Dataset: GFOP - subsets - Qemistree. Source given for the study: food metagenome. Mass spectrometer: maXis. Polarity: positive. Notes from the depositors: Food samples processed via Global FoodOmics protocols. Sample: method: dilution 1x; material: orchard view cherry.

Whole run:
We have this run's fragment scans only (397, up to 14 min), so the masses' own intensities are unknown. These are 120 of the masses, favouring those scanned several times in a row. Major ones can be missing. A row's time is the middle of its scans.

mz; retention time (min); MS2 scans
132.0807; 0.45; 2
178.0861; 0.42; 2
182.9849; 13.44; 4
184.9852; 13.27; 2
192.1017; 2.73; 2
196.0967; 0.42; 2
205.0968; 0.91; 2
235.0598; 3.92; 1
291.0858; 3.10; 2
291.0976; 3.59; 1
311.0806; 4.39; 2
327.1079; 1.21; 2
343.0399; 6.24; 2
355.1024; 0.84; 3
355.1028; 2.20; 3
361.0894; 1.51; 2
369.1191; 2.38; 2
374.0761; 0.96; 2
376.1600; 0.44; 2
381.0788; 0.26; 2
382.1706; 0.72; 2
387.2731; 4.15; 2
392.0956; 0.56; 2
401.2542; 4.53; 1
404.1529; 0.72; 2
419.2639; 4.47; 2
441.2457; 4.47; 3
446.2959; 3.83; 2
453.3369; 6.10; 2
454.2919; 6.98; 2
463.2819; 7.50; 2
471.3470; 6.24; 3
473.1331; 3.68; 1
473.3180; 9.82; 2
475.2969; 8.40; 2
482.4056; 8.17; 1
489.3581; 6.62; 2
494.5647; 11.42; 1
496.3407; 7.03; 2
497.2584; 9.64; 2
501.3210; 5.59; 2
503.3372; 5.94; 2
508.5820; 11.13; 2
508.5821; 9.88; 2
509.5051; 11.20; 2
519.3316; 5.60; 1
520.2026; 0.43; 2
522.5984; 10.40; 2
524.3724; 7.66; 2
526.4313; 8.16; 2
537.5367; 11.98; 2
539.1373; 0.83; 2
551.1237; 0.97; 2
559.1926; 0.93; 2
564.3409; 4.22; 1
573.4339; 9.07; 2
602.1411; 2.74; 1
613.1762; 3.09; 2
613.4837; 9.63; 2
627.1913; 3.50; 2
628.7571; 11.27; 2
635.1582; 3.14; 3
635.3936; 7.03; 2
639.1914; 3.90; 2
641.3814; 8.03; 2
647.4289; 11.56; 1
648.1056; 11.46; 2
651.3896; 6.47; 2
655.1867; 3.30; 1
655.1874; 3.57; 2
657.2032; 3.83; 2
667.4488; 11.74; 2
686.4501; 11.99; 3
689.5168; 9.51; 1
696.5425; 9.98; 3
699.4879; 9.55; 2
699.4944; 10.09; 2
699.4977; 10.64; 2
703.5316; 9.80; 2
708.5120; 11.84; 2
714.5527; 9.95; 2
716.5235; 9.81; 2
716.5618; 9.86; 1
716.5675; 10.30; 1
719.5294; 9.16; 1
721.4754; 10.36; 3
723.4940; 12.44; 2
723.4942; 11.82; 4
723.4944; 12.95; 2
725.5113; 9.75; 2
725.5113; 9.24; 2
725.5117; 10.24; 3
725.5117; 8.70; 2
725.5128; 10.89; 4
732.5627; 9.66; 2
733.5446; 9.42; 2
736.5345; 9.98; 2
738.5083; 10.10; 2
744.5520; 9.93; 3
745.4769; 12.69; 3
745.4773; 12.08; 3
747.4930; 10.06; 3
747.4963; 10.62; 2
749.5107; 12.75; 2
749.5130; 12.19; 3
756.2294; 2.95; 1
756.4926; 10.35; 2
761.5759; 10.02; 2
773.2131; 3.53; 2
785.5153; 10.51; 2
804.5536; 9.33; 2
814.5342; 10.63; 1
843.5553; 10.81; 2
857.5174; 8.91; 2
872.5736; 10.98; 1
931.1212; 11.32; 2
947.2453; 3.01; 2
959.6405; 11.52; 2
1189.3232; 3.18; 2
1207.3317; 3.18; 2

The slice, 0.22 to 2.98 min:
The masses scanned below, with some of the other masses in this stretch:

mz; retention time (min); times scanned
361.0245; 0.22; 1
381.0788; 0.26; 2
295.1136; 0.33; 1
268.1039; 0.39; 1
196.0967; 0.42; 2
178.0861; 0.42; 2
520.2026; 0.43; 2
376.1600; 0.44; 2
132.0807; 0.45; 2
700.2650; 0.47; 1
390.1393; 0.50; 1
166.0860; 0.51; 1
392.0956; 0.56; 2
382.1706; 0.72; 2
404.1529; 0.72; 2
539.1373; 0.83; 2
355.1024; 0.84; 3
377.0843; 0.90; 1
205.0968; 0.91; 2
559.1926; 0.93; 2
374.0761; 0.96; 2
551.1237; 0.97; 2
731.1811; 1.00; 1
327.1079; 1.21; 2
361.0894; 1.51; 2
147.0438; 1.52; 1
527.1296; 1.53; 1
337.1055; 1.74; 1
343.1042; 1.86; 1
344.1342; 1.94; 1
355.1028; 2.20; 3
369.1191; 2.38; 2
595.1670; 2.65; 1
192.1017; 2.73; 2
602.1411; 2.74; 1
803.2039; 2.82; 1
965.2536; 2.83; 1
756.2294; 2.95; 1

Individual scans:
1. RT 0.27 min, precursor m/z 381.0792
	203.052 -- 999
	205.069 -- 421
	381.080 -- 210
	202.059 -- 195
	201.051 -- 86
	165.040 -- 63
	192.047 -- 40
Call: Composition C15H18NaO10+; not identified further. This scan alone may not settle the call. Confidence 0.93.
Peaks:
- 202.059: C10H11NaO3+•
- 203.052: C6H12NaO6+
- 205.069: C8H13O6+
- 381.080: precursor

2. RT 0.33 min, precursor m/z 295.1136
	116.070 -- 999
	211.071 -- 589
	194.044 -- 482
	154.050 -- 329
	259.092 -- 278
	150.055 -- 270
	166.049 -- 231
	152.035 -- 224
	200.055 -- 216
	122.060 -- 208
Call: Ion C10H19N2O8+, likely [M+H]+ of C10H18N2O8; structure open. Confidence 0.96.
Ranked candidates for C10H18N2O8 [M+H]+:
- NC(=O)CC(NC(C=O)C(O)C(O)C(O)CO)C(=O)O (in silico), p=15%
- Fructose-asparagine, NC(=O)CC(NCC(=O)C(O)C(O)C(O)CO)C(=O)O, p=12%
- NC(=O)CC(NCC1(O)OCC(O)C(O)C1O)C(=O)O, p=5%
- something else, p=68%
Peaks:
- 116.070: C5H10NO2+
- 122.060: C7H8NO+
- 150.055: C8H8NO2+
- 152.035: C7H6NO3+
- 154.050: C7H8NO3+
- 166.049: C8H8NO3+
- 194.044: C9H8NO4+
- 200.055: C8H10NO5+
- 211.071: C9H11N2O4+
- 259.092: C10H15N2O6+ (loss of 2 H2O)

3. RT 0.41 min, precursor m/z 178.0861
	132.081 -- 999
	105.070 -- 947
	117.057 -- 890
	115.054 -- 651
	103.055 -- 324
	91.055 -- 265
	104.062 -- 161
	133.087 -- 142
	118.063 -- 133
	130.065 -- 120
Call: Composition C10H12NO2+; not identified further. Confidence 1.00.
Peaks:
- 91.055: C7H7+ (loss of C3H5NO2)
- 103.055: C8H7+ (loss of C2H5NO2)
- 104.062: C8H8+•
- 105.070: C8H9+ (loss of C2H3NO2)
- 115.054: C9H7+ (loss of CH5NO2)
- 117.057: C8H7N+•
- 130.065: C9H8N+ (loss of CH4O2)
- 132.081: C9H10N+ (loss of CH2O2)

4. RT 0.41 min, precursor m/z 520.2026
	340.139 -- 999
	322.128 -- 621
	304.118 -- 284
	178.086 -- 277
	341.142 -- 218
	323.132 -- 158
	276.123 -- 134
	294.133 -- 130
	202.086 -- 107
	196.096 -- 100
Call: Ion C22H34NO13+, likely [M+H]+ of C22H33NO13; structure open. Confidence 0.99.
Peaks:
- 178.086: C10H12NO2+
- 196.096: C10H14NO3+
- 202.086: C12H12NO2+
- 276.123: C15H18NO4+
- 294.133: C15H20NO5+
- 322.128: C16H20NO6+
- 340.139: C16H22NO7+

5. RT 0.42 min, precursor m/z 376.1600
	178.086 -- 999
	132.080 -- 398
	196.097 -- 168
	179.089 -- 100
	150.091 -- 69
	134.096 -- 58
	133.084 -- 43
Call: Composition C16H26NO9+; not identified further. Confidence 0.92.
Peaks:
- 132.080: C9H10N+
- 134.096: C9H12N+
- 150.091: C9H12NO+
- 178.086: C10H12NO2+
- 196.097: C10H14NO3+

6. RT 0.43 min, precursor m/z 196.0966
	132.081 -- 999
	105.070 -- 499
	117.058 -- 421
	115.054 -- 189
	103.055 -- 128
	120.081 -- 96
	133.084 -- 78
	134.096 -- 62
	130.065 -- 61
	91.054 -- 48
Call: Composition C10H14NO3+; not identified further. Confidence 1.00. Class: Carboxylic acids and derivatives.
Peaks:
- 91.054: C7H7+
- 103.055: C8H7+ (loss of C2H7NO3)
- 105.070: C8H9+ (loss of C2H5NO3)
- 115.054: C9H7+
- 117.058: C8H7N+•
- 120.081: C8H10N+ (loss of C2H4O3)
- 130.065: C9H8N+
- 132.081: C9H10N+ (loss of CH2O2 + H2O)
- 134.096: C9H12N+ (loss of CH2O3)

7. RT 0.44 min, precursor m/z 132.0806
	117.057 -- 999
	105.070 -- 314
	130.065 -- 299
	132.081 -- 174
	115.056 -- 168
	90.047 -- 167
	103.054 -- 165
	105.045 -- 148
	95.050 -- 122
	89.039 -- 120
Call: Composition C9H10N+; not identified further. Confidence 1.00.
Peaks:
- 89.039: C7H5+ (loss of C2H5N)
- 90.047: C7H6+•
- 103.054: C8H7+ (loss of CH3N)
- 105.070: C8H9+ (loss of HCN)
- 117.057: C8H7N+•
- 132.081: precursor

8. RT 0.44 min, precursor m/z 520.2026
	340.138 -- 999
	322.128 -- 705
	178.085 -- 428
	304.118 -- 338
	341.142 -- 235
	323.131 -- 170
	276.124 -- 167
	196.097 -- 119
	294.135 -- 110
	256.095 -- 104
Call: Ion C22H34NO13+, likely [M+H]+ of C22H33NO13; structure open. Confidence 0.99.
Peaks:
- 178.085: C10H12NO2+
- 196.097: C10H14NO3+
- 256.095: C15H14NO3+
- 276.124: C15H18NO4+
- 294.135: C15H20NO5+
- 322.128: C16H20NO6+
- 340.138: C16H22NO7+

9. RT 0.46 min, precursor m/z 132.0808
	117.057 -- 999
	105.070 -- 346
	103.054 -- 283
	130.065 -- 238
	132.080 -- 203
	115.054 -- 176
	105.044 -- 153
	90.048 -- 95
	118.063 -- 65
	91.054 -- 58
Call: Composition C9H10N+; not identified further. Confidence 1.00.
Peaks:
- 91.054: C7H7+ (loss of C2H3N)
- 103.054: C8H7+ (loss of CH3N)
- 105.070: C8H9+ (loss of HCN)
- 115.054: C9H7+ (loss of NH3)
- 117.057: C8H7N+•
- 132.080: precursor

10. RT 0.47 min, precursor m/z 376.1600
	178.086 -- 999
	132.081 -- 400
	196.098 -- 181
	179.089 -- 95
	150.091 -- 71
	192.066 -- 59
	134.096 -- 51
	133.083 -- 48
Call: Composition C16H26NO9+; not identified further. Confidence 0.92.
Peaks:
- 132.081: C9H10N+
- 134.096: C9H12N+
- 150.091: C9H12NO+
- 178.086: C10H12NO2+
- 192.066: C10H10NO3+
- 196.098: C10H14NO3+

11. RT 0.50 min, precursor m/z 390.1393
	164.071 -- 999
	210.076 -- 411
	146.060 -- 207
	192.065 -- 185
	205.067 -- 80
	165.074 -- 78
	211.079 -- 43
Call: Composition C16H24NO10+; not identified further. Confidence 0.99.
Peaks:
- 146.060: C9H8NO+
- 164.071: C9H10NO2+
- 192.065: C10H10NO3+
- 210.076: C10H12NO4+

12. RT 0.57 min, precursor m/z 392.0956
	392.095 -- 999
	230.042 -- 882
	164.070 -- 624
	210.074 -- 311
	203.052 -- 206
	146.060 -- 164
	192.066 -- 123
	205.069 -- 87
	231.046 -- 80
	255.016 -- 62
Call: Ion C16H19NNaO9+, likely [M+Na]+ of C16H19NO9; structure open. This scan alone may not settle the call. Confidence 0.90.
Ranked candidates for C16H19NO9 [M+Na]+:
- O=C(O)CC1(OC2OC(CO)C(O)C(O)C2O)C(=O)Nc2ccccc21, p=15%
- something else, p=85%
Peaks:
- 146.060: C9H8NO+
- 164.070: C9H10NO2+
- 192.066: C10H10NO3+
- 203.052: C6H12NaO6+
- 205.069: C6H14NaO6+
- 210.074: C8H13NNaO4+
- 230.042: C10H9NNaO4+
- 392.095: precursor

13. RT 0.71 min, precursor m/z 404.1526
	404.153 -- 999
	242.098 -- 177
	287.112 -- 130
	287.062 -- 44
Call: Ion C15H27NNaO10+, likely [M+Na]+ of C15H27NO10; structure open. This scan alone may not settle the call. Confidence 0.87.
Ranked candidates for C15H27NO10 [M+Na]+:
- CC(C)(COC1OC(CO)C(O)C(O)C1O)C(O)C(=O)NCCC(=O)O, p=15%
- something else, p=85%
Peaks:
- 242.098: C9H17NNaO5+
- 287.112: C13H19O7+
- 404.153: precursor

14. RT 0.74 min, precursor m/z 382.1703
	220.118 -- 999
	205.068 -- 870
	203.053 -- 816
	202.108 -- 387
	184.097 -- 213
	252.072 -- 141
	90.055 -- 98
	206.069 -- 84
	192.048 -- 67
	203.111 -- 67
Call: Appears at about the same time as scan 13, and the two masses fit one molecule, C15H27NO10, as [M+Na]+ there and [M+H]+ here. [M+H]+ of C15H27NO10; a weak lead is CC(C)(COC1OC(CO)C(O)C(O)C1O)C(O)C(=O)NCCC(=O)O or something close to it. Confidence 0.54. Class: Fatty Acyls.
Ranked candidates for C15H27NO10 [M+H]+:
- CC(C)(COC1OC(CO)C(O)C(O)C1O)C(O)C(=O)NCCC(=O)O, p=23%
- something else, p=77%
Peaks:
- 90.055: C3H8NO2+
- 184.097: C9H14NO3+
- 202.108: C9H16NO4+
- 220.118: C9H18NO5+
- 252.072: C8H14NO8+

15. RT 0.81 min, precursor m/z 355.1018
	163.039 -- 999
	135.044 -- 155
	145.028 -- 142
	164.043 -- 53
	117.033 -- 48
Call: Putatively Chlorogenic Acid (C16H18O9, [M+H]+): O=C(C=Cc1ccc(O)c(O)c1)OC1CC(O)(C(=O)O)CC(O)C1O The isomer Cryptochlorogenic acid (O=C(C=Cc1ccc(O)c(O)c1)OC1C(O)CC(O)(C(=O)O)CC1O) fits about as well. (Organooxygen compounds).
Peaks:
- 117.033: C8H5O+
- 135.044: C8H7O2+
- 145.028: C9H5O2+
- 163.039: C9H7O3+

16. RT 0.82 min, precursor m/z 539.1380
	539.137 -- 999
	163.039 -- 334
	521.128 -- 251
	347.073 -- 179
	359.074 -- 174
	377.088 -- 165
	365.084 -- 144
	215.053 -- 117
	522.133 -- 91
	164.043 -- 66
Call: Ion C22H28NaO14+, likely [M+Na]+ of C22H28O14; structure open. Confidence 0.98.
Ranked candidates for C22H28O14 [M+Na]+:
- O=C(C=Cc1ccc(OC2OC(CO)C(O)C(O)C2O)c(O)c1)OC1CC(O)(C(=O)O)CC(O)C1O, p=6%
- 4-O-(4-O-glucopyranosylcaffeoyl)quinic acid, O=C(C=Cc1ccc(OC2OC(CO)C(O)C(O)C2O)c(O)c1)OC1C(O)CC(O)(C(=O)O)CC1O, p=6%
- O=C(C=Cc1ccc(O)c(OC2OC(CO)C(O)C(O)C2O)c1)OC1C(O)CC(O)(C(=O)O)CC1O, p=4%
- something else, p=84%
Peaks:
- 163.039: C9H7O3+
- 215.053: C7H12NaO6+
- 347.073: C15H16NaO8+
- 359.074: C16H16NaO8+
- 365.084: C15H18NaO9+
- 377.088: C18H17O9+
- 521.128: C22H26NaO13+ (loss of H2O)
- 539.137: precursor

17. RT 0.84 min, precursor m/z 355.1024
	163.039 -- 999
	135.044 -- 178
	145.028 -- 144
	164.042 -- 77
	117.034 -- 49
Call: Neutral formula C16H18O9 ([M+H]+); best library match Chlorogenic Acid, SMILES c1cc(C=CC(=O)OC2CC(O)(C(=O)O)CC(O)C2O)cc(O)c1O. Alternative with the same formula: Cryptochlorogenic acid (O=C(C=Cc1ccc(O)c(O)c1)OC1C(O)CC(O)(C(=O)O)CC1O).
Peaks:
- 135.044: C8H7O2+
- 145.028: C9H5O2+
- 163.039: C9H7O3+

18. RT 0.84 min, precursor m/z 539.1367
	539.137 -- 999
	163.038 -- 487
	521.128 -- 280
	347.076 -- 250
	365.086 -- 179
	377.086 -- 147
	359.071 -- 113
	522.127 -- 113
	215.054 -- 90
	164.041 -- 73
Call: Ion C22H28NaO14+, likely [M+Na]+ of C22H28O14; structure open. Confidence 0.98.
Ranked candidates for C22H28O14 [M+Na]+:
- O=C(C=Cc1ccc(OC2OC(CO)C(O)C(O)C2O)c(O)c1)OC1CC(O)(C(=O)O)CC(O)C1O, p=6%
- 4-O-(4-O-glucopyranosylcaffeoyl)quinic acid, O=C(C=Cc1ccc(OC2OC(CO)C(O)C(O)C2O)c(O)c1)OC1C(O)CC(O)(C(=O)O)CC1O, p=6%
- O=C(C=Cc1ccc(O)c(OC2OC(CO)C(O)C(O)C2O)c1)OC1C(O)CC(O)(C(=O)O)CC1O, p=4%
- something else, p=84%
Peaks:
- 163.038: C9H7O3+
- 215.054: C9H11O6+
- 347.076: C17H15O8+
- 521.128: C22H26NaO13+ (loss of H2O)
- 539.137: precursor

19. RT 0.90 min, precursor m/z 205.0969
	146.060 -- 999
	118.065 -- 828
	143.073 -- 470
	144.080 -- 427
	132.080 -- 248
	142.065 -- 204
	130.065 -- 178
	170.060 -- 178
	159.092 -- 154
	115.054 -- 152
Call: Neutral formula C11H12N2O2 ([M+H]+); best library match Tryptophan, SMILES NC(Cc1c[nH]c2ccccc12)C(=O)O. (Indoles and derivatives).
Peaks:
- 115.054: C9H7+ (loss of C2H6N2O2)
- 118.065: C8H8N+ (piece *c1c[nH]c2ccccc12)
- 130.065: C9H8N+ indolylmethyl (quinolinium)
- 132.080: C9H10N+ (piece *Cc1c[nH]c2ccccc12)
- 142.065: C10H8N+ (loss of CH5NO2)
- 143.073: C10H9N+•
- 144.080: C10H10N+ (loss of CH3NO2)
- 146.060: C9H8NO+ (loss of C2H5NO)
- 159.092: C10H11N2+ tryptophan immonium
- 170.060: C11H8NO+ (loss of H2O + NH3)

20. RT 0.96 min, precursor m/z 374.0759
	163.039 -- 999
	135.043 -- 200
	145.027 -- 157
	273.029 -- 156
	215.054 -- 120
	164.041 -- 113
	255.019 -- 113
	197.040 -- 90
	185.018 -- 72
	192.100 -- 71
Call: Unassigned.

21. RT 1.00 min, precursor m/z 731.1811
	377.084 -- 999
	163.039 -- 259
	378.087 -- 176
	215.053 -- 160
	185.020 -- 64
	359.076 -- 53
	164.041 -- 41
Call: Composition C32H36NaO18+; not identified further. Confidence 1.00.
Peaks:
- 163.039: C9H7O3+
- 185.020: C9H6NaO3+
- 215.053: C7H12NaO6+
- 359.076: C18H15O8+

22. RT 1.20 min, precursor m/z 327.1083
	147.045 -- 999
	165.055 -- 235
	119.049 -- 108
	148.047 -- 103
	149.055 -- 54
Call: [M+H]+ of C15H18O8; probably Coumaroyl Hexoside, O=C(C=Cc1ccc(O)cc1)OC1OC(CO)C(O)C(O)C1O or a near isomer. Confidence 0.80. Class: Cinnamic acids and derivatives.
Ranked candidates for C15H18O8 [M+H]+:
- Coumaroyl Hexoside, O=C(C=Cc1ccc(O)cc1)OC1OC(CO)C(O)C(O)C1O, p=16%
- O=C(O)C=Cc1ccc(OC2OC(CO)C(O)C(O)C2O)cc1, p=7%
- O=C(C=Cc1ccccc1O)OC1OC(CO)C(O)C(O)C1O, p=4%
- O=C(C=Cc1ccc(O)cc1)OCC1OC(O)C(O)C(O)C1O, p=3%
- O=c1ccc2c(o1)CC(OC1OC(CO)C(O)C(O)C1O)C=C2, p=3%
- something else, p=67%
Peaks:
- 119.049: C8H7O+
- 147.045: C9H7O2+
- 165.055: C9H9O3+

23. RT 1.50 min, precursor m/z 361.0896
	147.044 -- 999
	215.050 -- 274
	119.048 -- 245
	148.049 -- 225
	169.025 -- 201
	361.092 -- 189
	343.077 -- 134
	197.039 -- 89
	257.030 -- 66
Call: Tentative: 1,3,4-trihydroxy-5-[(E)-3-(4-hydroxyphenyl)prop-2-enoyl]oxycyclohexane-1-carboxylic acid (C16H18O8, [M+Na]+), O=C(C=Cc1ccc(O)cc1)OC1CC(O)(C(=O)O)CC(O)C1O, or a close isomer. Compound class: Organic oxygen compounds / Organooxygen compounds.
Peaks:
- 147.044: C9H7O2+
- 169.025: C9H6NaO2+
- 343.077: C16H16NaO7+ (loss of H2O)
- 361.092: precursor

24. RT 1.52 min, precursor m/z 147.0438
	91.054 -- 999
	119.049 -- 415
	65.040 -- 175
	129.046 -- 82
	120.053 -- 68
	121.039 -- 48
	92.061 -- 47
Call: Composition C9H7O2+; not identified further. Possibly formed in the source. Confidence 1.00.
Peaks:
- 91.054: C7H7+ (loss of C2O2)
- 119.049: C8H7O+ (loss of CO)

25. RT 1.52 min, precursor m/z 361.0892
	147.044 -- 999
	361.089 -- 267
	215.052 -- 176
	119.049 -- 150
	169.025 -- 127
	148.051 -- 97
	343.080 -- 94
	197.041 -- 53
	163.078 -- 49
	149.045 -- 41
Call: Tentative: 1,3,4-trihydroxy-5-[(E)-3-(4-hydroxyphenyl)prop-2-enoyl]oxycyclohexane-1-carboxylic acid (C16H18O8, [M+Na]+), O=C(C=Cc1ccc(O)cc1)OC1CC(O)(C(=O)O)CC(O)C1O, or a close isomer. (Organooxygen compounds).
Peaks:
- 119.049: C8H7O+
- 147.044: C9H7O2+
- 169.025: C9H6NaO2+
- 197.041: C7H10NaO5+
- 215.052: C7H12NaO6+
- 343.080: C16H16NaO7+ (loss of H2O)
- 361.089: precursor

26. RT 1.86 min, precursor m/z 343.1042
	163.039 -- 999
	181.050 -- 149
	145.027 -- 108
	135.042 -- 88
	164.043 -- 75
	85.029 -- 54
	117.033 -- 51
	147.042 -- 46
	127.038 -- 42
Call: [M+H]+ of C15H18O9; a weak lead is Caffeic acid hexoside, O=C(C=Cc1ccc(O)c(O)c1)OC1OC(CO)C(O)C(O)C1O or something close to it. Confidence 0.60.
Peaks:
- 85.029: C4H5O2+
- 117.033: C8H5O+
- 127.038: C6H7O3+
- 163.039: C9H7O3+
- 181.050: C9H9O4+

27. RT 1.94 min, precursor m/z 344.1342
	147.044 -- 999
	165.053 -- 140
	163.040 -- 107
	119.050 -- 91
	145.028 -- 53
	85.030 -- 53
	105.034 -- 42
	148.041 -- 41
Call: [M+NH4]+ of C15H18O8; a weak lead is Coumaroyl Hexoside, O=C(C=Cc1ccc(O)cc1)OC1OC(CO)C(O)C(O)C1O or something close to it. Another ion of the same compound would help confirm this. Confidence 0.58.
Peaks:
- 119.050: C8H7O+
- 145.028: C9H5O2+
- 147.044: C9H7O2+

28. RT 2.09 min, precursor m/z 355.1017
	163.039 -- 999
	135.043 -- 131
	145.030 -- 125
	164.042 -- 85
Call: C16H18O9, seen as [M+H]+. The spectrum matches Chlorogenic Acid, O=C(C=Cc1ccc(O)c(O)c1)OC1CC(O)(C(=O)O)CC(O)C1O (MSI level 2). The spectrum does not separate it from Cryptochlorogenic acid (O=C(C=Cc1ccc(O)c(O)c1)OC1C(O)CC(O)(C(=O)O)CC1O).
Peaks:
- 135.043: C8H7O2+
- 163.039: C9H7O3+

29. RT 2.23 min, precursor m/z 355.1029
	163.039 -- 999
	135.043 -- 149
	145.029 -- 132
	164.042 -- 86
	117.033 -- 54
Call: [M+H]+, C16H18O9, O=C(C=Cc1ccc(O)c(O)c1)OC1CC(O)(C(=O)O)CC(O)C1O, Chlorogenic Acid [level 2] Alternative with the same formula: Cryptochlorogenic acid (O=C(C=Cc1ccc(O)c(O)c1)OC1C(O)CC(O)(C(=O)O)CC1O). Class: Organooxygen compounds.
Peaks:
- 117.033: C8H5O+
- 135.043: C8H7O2+
- 145.029: C9H5O2+
- 163.039: C9H7O3+

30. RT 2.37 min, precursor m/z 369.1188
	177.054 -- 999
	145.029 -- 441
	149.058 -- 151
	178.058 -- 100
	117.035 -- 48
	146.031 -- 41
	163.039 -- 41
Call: [M+H]+ of C17H20O9; best candidate, uncertain: 3-O-Feruloylquinic acid, COc1cc(C=CC(=O)OC2CC(O)(C(=O)O)CC(O)C2O)ccc1O. Confidence 0.55. Class: Organooxygen compounds.
Ranked candidates for C17H20O9 [M+H]+:
- 3-O-Feruloylquinic acid, COc1cc(C=CC(=O)OC2CC(O)(C(=O)O)CC(O)C2O)ccc1O, p=55%
- COc1ccc(C=CC(=O)OC2CC(O)(C(=O)O)CC(O)C2O)cc1O, p=8%
- 4-Feruloylquinic acid, COc1cc(C=CC(=O)OC2C(O)CC(O)(C(=O)O)CC2O)ccc1O, p=4%
- something else, p=33%
Peaks:
- 145.029: C9H5O2+
- 163.039: C9H7O3+
- 177.054: C10H9O3+

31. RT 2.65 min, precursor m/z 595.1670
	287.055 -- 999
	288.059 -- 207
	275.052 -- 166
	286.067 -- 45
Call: [M]+ of C27H31O15; a weak lead is Cyanidin-3-O-rutinoside, CC1OC(OCC2OC(Oc3cc4c(O)cc(O)cc4[o+]c3-c3ccc(O)c(O)c3)C(O)C(O)C2O)C(O)C(O)C1O or something close to it. Confidence 0.58.
Peaks:
- 287.055: C15H11O6+

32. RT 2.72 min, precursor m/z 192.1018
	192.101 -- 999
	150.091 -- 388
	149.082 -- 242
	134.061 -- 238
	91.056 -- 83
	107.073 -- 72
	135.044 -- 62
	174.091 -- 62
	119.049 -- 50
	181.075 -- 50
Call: Composition C11H14NO2+; not identified further. Confidence 1.00. Class: Pyridines and derivatives.
Peaks:
- 107.073: C7H9N+•
- 119.049: C8H7O+ (loss of C3H7NO)
- 134.061: C8H8NO+ (loss of C3H6O)
- 135.044: C8H7O2+ (loss of C3H7N)
- 150.091: C9H12NO+ (loss of C2H2O)
- 174.091: C11H12NO+ (loss of H2O)
- 192.101: precursor

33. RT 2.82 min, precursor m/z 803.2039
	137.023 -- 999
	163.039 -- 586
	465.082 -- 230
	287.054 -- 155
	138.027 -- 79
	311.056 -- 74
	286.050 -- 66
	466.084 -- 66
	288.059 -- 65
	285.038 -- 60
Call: Best ion formula, uncertain: C37H39O20+. Confidence 0.78.
Peaks:
- 137.023: C7H5O3+
- 163.039: C9H7O3+
- 285.038: C15H9O6+
- 287.054: C15H11O6+
- 311.056: C17H11O6+
- 465.082: C24H17O10+

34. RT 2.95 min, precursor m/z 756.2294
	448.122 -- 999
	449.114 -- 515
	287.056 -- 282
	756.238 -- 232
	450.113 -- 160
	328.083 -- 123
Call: Formula candidates: C40H38NO14+, score 0.50. Under C40H38NO14+: assigned ions: 448.122 C21H22NO10+, 328.083 C17H14NO6+, 287.056 C15H11O6+.

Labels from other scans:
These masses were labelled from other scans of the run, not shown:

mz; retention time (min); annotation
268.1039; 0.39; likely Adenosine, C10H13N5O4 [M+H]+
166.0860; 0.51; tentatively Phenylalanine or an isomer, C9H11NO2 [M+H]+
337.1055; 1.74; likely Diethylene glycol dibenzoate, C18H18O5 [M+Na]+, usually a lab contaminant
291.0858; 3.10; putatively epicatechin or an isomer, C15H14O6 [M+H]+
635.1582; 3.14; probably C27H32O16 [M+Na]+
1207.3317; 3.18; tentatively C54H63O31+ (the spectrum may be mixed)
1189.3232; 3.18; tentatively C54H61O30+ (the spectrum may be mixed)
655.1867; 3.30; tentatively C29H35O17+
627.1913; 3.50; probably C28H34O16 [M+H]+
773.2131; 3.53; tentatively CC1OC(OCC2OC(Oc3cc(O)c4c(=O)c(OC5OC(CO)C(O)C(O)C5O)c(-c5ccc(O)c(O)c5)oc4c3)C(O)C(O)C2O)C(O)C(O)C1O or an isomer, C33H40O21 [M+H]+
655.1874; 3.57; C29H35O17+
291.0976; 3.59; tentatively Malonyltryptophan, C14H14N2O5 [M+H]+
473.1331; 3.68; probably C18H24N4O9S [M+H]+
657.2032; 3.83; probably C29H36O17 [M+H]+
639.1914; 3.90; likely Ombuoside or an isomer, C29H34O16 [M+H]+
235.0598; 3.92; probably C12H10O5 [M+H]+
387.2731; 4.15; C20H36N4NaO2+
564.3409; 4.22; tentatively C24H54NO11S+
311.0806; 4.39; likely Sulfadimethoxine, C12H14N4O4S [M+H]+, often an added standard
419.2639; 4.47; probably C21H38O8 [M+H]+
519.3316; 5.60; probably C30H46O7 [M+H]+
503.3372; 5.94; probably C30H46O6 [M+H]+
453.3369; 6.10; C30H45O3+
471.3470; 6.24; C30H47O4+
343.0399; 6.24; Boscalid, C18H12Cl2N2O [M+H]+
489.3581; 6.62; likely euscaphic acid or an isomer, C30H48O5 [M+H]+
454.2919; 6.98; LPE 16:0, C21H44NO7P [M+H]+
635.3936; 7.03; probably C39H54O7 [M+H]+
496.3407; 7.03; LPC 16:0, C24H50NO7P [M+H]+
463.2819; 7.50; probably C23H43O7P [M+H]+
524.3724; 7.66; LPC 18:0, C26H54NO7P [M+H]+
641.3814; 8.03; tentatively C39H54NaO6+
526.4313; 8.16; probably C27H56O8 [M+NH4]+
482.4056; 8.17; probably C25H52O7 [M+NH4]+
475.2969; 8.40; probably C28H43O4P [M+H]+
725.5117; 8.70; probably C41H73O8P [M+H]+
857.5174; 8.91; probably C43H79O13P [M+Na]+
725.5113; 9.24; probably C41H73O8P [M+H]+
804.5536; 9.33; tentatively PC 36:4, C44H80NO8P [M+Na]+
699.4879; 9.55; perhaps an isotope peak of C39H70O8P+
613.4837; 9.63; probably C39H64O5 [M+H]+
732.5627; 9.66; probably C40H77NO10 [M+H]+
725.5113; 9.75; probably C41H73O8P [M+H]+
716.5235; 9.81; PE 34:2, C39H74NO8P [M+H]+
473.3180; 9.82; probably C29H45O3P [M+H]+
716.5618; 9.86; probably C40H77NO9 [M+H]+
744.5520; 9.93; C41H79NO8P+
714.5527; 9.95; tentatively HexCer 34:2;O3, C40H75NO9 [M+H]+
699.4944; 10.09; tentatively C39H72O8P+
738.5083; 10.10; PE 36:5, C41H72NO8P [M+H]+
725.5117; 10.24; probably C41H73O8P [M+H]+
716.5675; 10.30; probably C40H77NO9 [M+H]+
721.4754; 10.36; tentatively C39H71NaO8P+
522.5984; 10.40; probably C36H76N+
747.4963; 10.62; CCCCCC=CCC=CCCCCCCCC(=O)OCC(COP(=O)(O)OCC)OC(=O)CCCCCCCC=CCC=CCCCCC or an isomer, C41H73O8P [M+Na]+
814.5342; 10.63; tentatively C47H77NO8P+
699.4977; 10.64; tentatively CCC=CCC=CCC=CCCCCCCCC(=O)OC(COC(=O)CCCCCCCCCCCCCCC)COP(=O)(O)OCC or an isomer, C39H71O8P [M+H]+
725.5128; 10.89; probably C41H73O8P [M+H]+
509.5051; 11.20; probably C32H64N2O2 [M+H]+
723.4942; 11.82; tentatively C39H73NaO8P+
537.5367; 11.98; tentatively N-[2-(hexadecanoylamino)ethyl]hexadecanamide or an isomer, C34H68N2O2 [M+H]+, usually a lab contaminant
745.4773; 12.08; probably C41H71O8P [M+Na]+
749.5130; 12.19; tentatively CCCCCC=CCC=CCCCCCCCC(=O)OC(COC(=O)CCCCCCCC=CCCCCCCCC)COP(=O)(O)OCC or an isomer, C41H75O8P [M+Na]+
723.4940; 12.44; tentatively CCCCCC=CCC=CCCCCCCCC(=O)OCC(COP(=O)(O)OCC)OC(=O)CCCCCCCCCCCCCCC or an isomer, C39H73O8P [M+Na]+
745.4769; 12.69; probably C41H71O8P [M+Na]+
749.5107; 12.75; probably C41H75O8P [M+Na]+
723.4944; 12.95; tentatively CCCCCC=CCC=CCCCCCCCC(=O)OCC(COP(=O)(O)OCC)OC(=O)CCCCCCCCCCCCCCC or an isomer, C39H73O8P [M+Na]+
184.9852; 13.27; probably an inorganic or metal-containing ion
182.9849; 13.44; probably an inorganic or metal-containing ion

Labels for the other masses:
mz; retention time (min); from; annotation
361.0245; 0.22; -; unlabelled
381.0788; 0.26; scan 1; probably C15H18NaO10+
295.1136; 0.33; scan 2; probably C10H18N2O8 [M+H]+
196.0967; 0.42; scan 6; C10H14NO3+
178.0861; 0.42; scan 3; C10H12NO2+
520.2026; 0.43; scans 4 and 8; probably C22H33NO13 [M+H]+
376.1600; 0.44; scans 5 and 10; C16H26NO9+
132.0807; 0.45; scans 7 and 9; C9H10N+
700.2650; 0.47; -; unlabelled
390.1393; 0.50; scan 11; C16H24NO10+
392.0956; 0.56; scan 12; probably C16H19NO9 [M+Na]+
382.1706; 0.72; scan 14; tentatively CC(C)(COC1OC(CO)C(O)C(O)C1O)C(O)C(=O)NCCC(=O)O or an isomer, C15H27NO10 [M+H]+
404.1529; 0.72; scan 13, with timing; probably [M+Na]+ of the molecule that gives 382.1706 (C15H27NO10)
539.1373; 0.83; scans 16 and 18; probably C22H28O14 [M+Na]+
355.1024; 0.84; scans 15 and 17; putatively Chlorogenic Acid or an isomer, C16H18O9 [M+H]+
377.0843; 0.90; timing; probably [M+Na]+ of the molecule that gives 355.1024 (putatively Chlorogenic Acid or an isomer)
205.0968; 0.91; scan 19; putatively Tryptophan, C11H12N2O2 [M+H]+
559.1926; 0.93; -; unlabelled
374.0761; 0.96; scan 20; unlabelled
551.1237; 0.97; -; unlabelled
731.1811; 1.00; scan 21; C32H36NaO18+
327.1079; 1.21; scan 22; likely Coumaroyl Hexoside or an isomer, C15H18O8 [M+H]+
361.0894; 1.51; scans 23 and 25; tentatively 1,3,4-trihydroxy-5-[(E)-3-(4-hydroxyphenyl)prop-2-enoyl]oxycyclohexane-1-carboxylic acid or an isomer, C16H18O8 [M+Na]+
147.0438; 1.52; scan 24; C9H7O2+
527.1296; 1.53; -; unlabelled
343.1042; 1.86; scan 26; tentatively Caffeic acid hexoside or an isomer, C15H18O9 [M+H]+
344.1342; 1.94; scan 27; tentatively Coumaroyl Hexoside or an isomer, C15H18O8 [M+NH4]+
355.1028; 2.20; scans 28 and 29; putatively Chlorogenic Acid or an isomer, C16H18O9 [M+H]+
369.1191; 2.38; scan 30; tentatively 3-O-Feruloylquinic acid, C17H20O9 [M+H]+
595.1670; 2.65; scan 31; tentatively Cyanidin-3-O-rutinoside or an isomer, C27H31O15 [M]+
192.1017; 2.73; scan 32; C11H14NO2+
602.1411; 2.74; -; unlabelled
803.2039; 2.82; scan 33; tentatively C37H39O20+
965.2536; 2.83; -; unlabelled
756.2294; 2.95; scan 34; unlabelled
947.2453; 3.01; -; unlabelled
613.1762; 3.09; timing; probably [M+H]+ of the molecule that gives 635.1582 (C27H32O16)
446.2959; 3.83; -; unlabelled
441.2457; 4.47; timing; probably [M+Na]+ of the molecule that gives 419.2639 (C21H38O8)
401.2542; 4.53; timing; probably [M+H-H2O]+ of the molecule that gives 419.2639 (C21H38O8)
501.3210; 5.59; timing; probably [M+H-H2O]+ of the molecule that gives 519.3316 (C30H46O7)
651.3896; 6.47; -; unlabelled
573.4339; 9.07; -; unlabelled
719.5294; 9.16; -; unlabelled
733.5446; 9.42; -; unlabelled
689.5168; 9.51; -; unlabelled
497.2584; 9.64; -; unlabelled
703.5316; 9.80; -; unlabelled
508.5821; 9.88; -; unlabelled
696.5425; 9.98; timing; probably [M+H-H2O]+ of the molecule that gives 714.5527 (tentatively HexCer 34:2;O3)
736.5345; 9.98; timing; probably [M+Na]+ of the molecule that gives 714.5527 (tentatively HexCer 34:2;O3)
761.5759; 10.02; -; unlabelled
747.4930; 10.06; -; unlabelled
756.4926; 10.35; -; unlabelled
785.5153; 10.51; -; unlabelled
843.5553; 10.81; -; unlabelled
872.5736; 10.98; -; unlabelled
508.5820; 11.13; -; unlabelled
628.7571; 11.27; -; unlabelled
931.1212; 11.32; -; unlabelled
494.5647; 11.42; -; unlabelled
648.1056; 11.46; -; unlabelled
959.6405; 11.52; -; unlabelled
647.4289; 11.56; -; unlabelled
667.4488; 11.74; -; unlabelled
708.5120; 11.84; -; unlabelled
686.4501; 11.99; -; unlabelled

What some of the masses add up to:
- At 0.72 min, 2 masses probably come from one molecule, tentatively CC(C)(COC1OC(CO)C(O)C(O)C1O)C(O)C(=O)NCCC(=O)O or an isomer (C15H27NO10): 382.1706 [M+H]+ and 404.1529 [M+Na]+.
- At 0.84 min, 2 masses probably come from one molecule, putatively Chlorogenic Acid or an isomer (C16H18O9): 355.1024 [M+H]+ and 377.0843 [M+Na]+.
- At 3.14 min, 2 masses probably come from one molecule, C27H32O16: 635.1582 [M+Na]+ and 613.1762 [M+H]+.
- At 4.47 min, 3 masses probably come from one molecule, C21H38O8: 419.2639 [M+H]+, 441.2457 [M+Na]+ and 401.2542 [M+H-H2O]+.
- At 5.60 min, 2 masses probably come from one molecule, C30H46O7: 519.3316 [M+H]+ and 501.3210 [M+H-H2O]+.
- At 9.95 min, 3 masses probably come from one molecule, tentatively HexCer 34:2;O3 (C40H75NO9): 714.5527 [M+H]+, 736.5345 [M+Na]+ and 696.5425 [M+H-H2O]+.